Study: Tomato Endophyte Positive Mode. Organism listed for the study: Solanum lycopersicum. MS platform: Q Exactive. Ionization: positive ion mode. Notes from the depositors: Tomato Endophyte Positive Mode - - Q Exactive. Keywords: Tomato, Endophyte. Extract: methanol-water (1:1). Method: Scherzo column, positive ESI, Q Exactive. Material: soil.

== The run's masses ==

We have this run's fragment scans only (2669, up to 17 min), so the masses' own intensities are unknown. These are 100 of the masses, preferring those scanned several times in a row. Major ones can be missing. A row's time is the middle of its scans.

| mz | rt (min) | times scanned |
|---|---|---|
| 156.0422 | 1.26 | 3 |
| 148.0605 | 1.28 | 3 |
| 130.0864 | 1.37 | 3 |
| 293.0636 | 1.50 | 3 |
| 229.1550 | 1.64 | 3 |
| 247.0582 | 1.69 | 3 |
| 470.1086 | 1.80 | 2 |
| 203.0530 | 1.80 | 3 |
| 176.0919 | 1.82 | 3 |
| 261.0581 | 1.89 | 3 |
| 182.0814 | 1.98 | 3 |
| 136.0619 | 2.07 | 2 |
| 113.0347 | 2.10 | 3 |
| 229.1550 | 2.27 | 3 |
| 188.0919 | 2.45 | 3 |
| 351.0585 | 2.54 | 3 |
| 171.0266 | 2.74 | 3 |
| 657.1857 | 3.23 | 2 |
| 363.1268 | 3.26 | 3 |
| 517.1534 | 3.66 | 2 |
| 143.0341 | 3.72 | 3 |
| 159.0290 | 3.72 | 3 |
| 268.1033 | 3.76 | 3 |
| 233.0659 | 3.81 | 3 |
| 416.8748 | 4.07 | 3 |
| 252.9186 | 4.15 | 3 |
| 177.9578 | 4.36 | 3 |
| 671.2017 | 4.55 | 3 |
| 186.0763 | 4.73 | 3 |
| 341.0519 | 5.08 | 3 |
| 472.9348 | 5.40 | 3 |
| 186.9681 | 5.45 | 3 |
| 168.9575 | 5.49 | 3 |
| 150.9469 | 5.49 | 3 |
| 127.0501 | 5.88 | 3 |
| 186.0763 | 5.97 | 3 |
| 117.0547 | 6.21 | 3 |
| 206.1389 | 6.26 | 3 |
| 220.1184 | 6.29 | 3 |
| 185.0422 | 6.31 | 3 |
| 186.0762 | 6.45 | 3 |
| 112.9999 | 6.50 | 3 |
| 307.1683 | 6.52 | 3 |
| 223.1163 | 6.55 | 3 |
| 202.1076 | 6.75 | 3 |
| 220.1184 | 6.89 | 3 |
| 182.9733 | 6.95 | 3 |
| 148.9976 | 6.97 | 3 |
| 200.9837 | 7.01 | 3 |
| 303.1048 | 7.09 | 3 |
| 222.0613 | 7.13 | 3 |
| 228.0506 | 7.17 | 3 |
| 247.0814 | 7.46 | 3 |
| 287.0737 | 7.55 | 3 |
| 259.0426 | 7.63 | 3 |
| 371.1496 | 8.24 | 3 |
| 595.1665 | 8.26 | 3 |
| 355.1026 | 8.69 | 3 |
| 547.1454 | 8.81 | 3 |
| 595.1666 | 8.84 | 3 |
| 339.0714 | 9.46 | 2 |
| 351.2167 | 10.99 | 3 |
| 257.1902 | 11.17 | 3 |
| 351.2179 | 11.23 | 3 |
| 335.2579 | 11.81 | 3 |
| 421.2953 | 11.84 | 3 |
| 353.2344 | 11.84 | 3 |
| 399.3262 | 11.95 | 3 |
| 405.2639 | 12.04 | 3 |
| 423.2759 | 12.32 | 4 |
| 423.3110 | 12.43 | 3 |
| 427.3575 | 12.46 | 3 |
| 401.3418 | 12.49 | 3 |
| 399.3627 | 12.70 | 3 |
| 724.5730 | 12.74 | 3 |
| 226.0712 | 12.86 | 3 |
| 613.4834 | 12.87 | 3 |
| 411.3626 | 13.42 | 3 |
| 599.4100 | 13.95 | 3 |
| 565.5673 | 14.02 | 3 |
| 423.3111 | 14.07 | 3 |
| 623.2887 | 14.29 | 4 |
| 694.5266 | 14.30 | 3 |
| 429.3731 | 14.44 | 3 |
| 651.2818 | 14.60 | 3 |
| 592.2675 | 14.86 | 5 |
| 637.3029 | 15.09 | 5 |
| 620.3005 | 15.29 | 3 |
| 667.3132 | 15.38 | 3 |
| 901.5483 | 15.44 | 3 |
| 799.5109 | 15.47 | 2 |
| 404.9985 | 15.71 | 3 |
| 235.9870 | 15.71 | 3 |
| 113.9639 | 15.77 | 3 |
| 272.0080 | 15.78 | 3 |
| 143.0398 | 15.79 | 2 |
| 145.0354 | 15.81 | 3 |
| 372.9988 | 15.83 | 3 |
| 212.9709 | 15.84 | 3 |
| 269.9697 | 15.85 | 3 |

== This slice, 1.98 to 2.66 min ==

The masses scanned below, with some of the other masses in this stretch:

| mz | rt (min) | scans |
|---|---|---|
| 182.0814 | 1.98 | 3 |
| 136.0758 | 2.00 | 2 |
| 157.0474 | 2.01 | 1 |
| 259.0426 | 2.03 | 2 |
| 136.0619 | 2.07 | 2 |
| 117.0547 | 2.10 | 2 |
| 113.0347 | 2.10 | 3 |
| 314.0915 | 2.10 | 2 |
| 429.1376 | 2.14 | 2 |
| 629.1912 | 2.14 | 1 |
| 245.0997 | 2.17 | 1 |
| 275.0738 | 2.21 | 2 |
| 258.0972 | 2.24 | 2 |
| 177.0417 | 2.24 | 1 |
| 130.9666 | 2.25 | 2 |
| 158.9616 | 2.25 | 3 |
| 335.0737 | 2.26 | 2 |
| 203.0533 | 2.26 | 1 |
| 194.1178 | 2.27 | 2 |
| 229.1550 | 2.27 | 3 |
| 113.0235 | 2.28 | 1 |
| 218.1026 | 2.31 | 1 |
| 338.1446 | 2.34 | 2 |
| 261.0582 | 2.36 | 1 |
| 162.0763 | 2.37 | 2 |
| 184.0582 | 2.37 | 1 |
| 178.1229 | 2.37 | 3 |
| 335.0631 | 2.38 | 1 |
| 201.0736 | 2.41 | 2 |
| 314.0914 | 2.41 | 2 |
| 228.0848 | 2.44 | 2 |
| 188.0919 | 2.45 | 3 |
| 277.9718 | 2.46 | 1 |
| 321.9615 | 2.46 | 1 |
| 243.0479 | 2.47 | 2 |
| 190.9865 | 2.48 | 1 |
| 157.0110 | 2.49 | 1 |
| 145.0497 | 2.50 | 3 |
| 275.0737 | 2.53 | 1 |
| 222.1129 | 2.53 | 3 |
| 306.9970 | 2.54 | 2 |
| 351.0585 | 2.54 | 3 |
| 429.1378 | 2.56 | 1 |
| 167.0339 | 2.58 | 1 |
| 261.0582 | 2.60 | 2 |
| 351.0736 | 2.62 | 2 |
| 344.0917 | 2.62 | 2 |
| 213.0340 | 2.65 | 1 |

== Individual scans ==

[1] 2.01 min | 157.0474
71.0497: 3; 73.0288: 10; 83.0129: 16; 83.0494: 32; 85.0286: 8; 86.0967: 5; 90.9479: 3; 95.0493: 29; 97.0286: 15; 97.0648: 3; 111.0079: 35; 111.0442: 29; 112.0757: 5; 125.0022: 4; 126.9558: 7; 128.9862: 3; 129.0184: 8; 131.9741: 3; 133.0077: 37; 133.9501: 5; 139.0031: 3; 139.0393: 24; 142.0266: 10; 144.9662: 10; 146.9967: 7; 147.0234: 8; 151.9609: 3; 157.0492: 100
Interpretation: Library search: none. No formula scored well. By mass alone: 111.0079 C5H3O3+, 85.0286 C4H5O2+, 83.0129 C4H3O2+, 73.0288 C3H5O2+, 71.0497 C4H7O+.

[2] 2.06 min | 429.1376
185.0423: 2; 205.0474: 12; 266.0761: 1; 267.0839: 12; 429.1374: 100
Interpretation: Tentatively COc1cc(C(O)C(O)CO)cc(OC)c1OC1OC(CO)C(O)C(O)C1O or a related isomer (C17H26O11, [M+Na]+).
Assigned peaks:
- m/z 429.1374 precursor
- m/z 267.0839 C11H16NaO6+
- m/z 205.0474 C9H10NaO4+
- m/z 185.0423 C6H10NaO5+

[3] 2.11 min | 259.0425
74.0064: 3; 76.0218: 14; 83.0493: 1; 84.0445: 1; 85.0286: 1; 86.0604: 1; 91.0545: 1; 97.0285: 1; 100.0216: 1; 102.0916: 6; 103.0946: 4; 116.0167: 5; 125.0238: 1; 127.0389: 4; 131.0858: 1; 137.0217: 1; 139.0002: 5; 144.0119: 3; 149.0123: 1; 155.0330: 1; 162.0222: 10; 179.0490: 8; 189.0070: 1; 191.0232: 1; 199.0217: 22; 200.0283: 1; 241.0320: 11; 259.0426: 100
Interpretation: Best ion formula, uncertain: C8H12NaO8+. This scan alone may not settle the call.

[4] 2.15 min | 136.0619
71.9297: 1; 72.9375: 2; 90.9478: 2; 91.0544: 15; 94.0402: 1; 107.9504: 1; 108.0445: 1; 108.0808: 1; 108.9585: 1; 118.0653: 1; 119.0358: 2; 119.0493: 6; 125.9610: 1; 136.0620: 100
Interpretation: Composition C5H6N5+; not identified further.

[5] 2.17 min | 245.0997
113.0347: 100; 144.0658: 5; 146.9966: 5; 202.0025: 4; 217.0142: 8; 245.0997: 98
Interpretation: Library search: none. Tentative formulas, best first: C7H13N6O4+, score 0.19. By mass alone: 113.0347 C4H5N2O2+.

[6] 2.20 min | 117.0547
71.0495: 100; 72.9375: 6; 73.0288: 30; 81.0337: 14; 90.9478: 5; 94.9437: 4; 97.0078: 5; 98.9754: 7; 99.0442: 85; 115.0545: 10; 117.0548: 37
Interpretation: C5H9O3+; most likely C5H8O3 as [M+H]+. No structure assigned.
Assigned peaks:
- m/z 117.0548 precursor
- m/z 99.0442 C5H7O2+
- m/z 81.0337 C5H5O+
- m/z 73.0288 C3H5O2+
- m/z 71.0495 C4H7O+

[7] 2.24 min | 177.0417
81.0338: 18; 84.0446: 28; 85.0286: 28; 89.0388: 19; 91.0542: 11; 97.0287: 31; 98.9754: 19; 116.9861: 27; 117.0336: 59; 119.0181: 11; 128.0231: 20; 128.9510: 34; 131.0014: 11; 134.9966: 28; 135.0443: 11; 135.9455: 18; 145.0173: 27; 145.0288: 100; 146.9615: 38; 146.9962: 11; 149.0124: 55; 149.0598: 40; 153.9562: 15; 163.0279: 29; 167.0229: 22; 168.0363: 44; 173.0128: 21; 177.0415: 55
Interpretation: Probably not a sample metabolite as such: calcium adduct ion, CaC3H11N3O3+.

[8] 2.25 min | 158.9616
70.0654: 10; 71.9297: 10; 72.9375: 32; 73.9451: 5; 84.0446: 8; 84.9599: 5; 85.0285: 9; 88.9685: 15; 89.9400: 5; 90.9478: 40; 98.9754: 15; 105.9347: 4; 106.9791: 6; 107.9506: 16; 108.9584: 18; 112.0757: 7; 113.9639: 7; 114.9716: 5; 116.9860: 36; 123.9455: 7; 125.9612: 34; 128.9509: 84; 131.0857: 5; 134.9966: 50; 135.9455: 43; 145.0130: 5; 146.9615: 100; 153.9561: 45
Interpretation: Reads as salt cluster ion.

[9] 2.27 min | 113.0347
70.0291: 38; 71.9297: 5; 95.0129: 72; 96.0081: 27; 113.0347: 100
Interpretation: Composition C4H5N2O2+; not identified further.

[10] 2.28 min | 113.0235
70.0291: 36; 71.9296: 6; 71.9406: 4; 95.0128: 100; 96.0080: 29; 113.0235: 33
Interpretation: Tentatively 2-Furoic acid, O=C(O)c1ccco1 or a related isomer (C5H4O3, [M+H]+).
Ranked candidates for C5H4O3 [M+H]+:
- 2-Furoic acid, O=C(O)c1ccco1: 0.41
- 3-Furoic acid, O=C(O)c1ccoc1: 0.03
- none of these: 0.56
Assigned peaks:
- m/z 113.0235 precursor
- m/z 95.0128 C5H3O2+

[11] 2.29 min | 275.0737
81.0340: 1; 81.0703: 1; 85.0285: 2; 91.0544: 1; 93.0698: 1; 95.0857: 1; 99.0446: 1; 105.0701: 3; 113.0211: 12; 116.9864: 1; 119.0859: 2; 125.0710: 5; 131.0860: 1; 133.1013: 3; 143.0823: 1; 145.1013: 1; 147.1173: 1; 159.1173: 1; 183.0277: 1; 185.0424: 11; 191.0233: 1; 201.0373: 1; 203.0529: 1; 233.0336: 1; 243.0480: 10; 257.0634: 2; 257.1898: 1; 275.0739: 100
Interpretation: C9H16NaO8+; most likely C9H16O8 as [M+Na]+. No structure assigned.
Assigned peaks:
- m/z 275.0739 precursor
- m/z 257.0634 C9H14NaO7+
- m/z 243.0480 C8H12NaO7+
- m/z 203.0529 C6H12NaO6+
- m/z 201.0373 C6H10NaO6+
- m/z 185.0424 C6H10NaO5+
- m/z 183.0277 C6H8NaO5+
- m/z 113.0211 C3H6NaO3+
- m/z 105.0701 C8H9+
- m/z 99.0446 C5H7O2+
- m/z 95.0857 C7H11+
- m/z 93.0698 C7H9+
- m/z 91.0544 C7H7+
- m/z 85.0285 C4H5O2+
- m/z 81.0703 C6H9+
- m/z 81.0340 C5H5O+

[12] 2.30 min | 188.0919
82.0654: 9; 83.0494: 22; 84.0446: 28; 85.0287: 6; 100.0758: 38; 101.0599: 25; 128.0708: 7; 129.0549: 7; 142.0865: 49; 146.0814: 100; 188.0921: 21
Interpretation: C8H14NO4+; most likely C8H13NO4 as [M+H]+. No structure assigned.
Ranked candidates for C8H13NO4 [M+H]+:
- 5-(acetamidomethyl)oxolane-2-carboxylic acid, CC(=O)NCC1CCC(C(=O)O)O1: 0.09
- 6-acetamido-2-oxohexanoic acid, CC(=O)NCCCCC(=O)C(=O)O: 0.04
- none of these: 0.87
Assigned peaks:
- m/z 188.0921 precursor
- m/z 146.0814 C6H12NO3+
- m/z 142.0865 C7H12NO2+
- m/z 129.0549 C6H9O3+
- m/z 128.0708 C6H10NO2+
- m/z 101.0599 C5H9O2+
- m/z 100.0758 C5H10NO+
- m/z 85.0287 C4H5O2+
- m/z 84.0446 C4H6NO+
- m/z 83.0494 C5H7O+
- m/z 82.0654 C5H8N+

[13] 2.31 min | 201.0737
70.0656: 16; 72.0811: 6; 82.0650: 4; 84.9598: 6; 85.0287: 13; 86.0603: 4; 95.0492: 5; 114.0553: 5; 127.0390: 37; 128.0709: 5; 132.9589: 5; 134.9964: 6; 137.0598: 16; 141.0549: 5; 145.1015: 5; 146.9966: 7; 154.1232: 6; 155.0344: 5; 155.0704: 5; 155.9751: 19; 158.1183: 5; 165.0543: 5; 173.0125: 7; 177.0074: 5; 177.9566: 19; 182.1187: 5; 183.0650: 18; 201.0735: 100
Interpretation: Reads as inorganic or metal-containing ion. This scan alone may not settle the call.

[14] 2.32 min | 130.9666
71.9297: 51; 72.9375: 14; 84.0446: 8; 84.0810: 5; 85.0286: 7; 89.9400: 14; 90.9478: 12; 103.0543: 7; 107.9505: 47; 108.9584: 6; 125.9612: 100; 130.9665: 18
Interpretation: Reads as inorganic or metal-containing ion.

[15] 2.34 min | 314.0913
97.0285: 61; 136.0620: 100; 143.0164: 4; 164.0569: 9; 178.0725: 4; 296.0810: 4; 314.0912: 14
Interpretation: C11H15N5O4S, seen as [M+H]+. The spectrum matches 5'-Deoxy-5'-(methylsulfinyl)adenosine, CS(=O)CC1OC(n2cnc3c(N)ncnc32)C(O)C1O (MSI level 2).
Assigned peaks:
- m/z 314.0912 precursor
- m/z 178.0725 C7H8N5O+
- m/z 164.0569 C6H6N5O+
- m/z 143.0164 C6H7O2S+
- m/z 136.0620 C5H6N5+ protonated adenine
- m/z 97.0285 C5H5O2+

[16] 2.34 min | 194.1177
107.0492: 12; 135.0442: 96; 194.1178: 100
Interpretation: Composition C11H16NO2+; not identified further.
Assigned peaks:
- m/z 194.1178 precursor
- m/z 135.0442 C8H7O2+
- m/z 107.0492 C7H7O+

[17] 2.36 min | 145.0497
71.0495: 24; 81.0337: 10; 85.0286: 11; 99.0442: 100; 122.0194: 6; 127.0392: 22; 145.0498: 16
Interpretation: Composition C6H9O4+; not identified further.
Assigned peaks:
- m/z 145.0498 precursor
- m/z 127.0392 C6H7O3+
- m/z 99.0442 C5H7O2+
- m/z 85.0286 C4H5O2+
- m/z 81.0337 C5H5O+
- m/z 71.0495 C4H7O+

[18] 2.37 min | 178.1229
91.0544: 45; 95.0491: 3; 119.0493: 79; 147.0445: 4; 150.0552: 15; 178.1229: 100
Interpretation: Composition C11H16NO+; not identified further.
Assigned peaks:
- m/z 178.1229 precursor
- m/z 119.0493 C8H7O+
- m/z 95.0491 C6H7O+
- m/z 91.0544 C7H7+

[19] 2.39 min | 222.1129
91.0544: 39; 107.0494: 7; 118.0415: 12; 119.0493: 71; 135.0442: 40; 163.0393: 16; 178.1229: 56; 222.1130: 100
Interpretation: Composition C12H16NO3+; not identified further.
Assigned peaks:
- m/z 222.1130 precursor
- m/z 178.1229 C11H16NO+
- m/z 163.0393 C9H7O3+
- m/z 135.0442 C8H7O2+
- m/z 119.0493 C8H7O+
- m/z 118.0415 C8H6O+•
- m/z 107.0494 C7H7O+
- m/z 91.0544 C7H7+

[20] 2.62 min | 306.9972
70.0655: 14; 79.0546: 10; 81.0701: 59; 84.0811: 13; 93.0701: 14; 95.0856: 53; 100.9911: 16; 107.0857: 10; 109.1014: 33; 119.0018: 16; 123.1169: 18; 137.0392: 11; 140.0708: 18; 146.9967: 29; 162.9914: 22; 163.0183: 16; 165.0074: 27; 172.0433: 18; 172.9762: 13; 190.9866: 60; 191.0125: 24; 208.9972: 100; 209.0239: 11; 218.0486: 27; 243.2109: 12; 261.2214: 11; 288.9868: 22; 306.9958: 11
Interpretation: Reads as metal adduct ion.

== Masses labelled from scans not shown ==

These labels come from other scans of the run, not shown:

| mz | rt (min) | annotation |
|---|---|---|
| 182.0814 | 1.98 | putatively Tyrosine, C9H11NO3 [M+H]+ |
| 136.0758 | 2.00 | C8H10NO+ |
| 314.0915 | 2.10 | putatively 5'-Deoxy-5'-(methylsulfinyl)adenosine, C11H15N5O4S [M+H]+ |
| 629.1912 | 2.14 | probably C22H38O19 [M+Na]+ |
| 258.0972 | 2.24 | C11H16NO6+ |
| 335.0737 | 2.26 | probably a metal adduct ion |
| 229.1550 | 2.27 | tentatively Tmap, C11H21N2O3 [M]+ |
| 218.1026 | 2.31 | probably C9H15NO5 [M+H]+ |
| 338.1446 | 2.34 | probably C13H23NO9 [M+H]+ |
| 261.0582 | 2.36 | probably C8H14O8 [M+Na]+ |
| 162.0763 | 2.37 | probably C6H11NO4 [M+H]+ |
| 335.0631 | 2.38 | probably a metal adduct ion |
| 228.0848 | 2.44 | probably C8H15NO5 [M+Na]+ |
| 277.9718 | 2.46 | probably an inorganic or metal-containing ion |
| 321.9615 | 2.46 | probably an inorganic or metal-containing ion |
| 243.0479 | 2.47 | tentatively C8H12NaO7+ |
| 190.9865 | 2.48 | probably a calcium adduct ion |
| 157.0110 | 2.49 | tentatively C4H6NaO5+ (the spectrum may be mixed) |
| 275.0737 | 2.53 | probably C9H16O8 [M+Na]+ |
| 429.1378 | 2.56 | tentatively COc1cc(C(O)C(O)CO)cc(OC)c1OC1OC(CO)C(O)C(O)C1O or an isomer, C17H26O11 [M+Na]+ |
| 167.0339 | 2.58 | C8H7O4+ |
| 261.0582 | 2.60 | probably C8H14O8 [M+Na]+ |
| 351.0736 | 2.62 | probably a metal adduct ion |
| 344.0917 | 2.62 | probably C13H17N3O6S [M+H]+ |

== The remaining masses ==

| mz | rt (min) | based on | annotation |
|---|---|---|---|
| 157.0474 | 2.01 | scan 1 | no label |
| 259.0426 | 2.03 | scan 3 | tentatively C8H12NaO8+ |
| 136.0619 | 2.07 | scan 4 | probably C5H6N5+ |
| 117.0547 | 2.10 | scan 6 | probably C5H8O3 [M+H]+ |
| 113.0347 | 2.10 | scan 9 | probably C4H5N2O2+ |
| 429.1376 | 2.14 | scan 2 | tentatively COc1cc(C(O)C(O)CO)cc(OC)c1OC1OC(CO)C(O)C(O)C1O or an isomer, C17H26O11 [M+Na]+ |
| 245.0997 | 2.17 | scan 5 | no label |
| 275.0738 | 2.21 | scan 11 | probably C9H16O8 [M+Na]+ |
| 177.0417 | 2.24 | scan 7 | probably a calcium adduct ion |
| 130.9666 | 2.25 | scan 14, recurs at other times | probably an inorganic or metal-containing ion (perhaps background, or a peak's tail) |
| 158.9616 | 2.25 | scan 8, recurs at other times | probably a salt cluster ion (perhaps background, or a peak's tail) |
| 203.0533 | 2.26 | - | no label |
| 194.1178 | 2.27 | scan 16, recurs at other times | C11H16NO2+ (perhaps background, or a peak's tail) |
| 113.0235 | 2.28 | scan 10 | tentatively 2-Furoic acid or an isomer, C5H4O3 [M+H]+ |
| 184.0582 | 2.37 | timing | probably [M+Na]+ of the molecule that gives 162.0763 (C6H11NO4) |
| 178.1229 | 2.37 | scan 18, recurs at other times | C11H16NO+ (perhaps background, or a peak's tail) |
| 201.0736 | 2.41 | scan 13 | probably an inorganic or metal-containing ion |
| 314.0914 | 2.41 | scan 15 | putatively 5'-Deoxy-5'-(methylsulfinyl)adenosine, C11H15N5O4S [M+H]+ |
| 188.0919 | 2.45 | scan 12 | probably C8H13NO4 [M+H]+ |
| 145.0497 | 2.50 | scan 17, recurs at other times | C6H9O4+ (perhaps background, or a peak's tail) |
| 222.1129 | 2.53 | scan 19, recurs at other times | C12H16NO3+ (perhaps background, or a peak's tail) |
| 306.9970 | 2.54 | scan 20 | probably a metal adduct ion |
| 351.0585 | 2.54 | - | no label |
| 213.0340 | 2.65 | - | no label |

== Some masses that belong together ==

- At 2.37 min, 2 masses probably come from one molecule, C6H11NO4: 162.0763 [M+H]+ and 184.0582 [M+Na]+.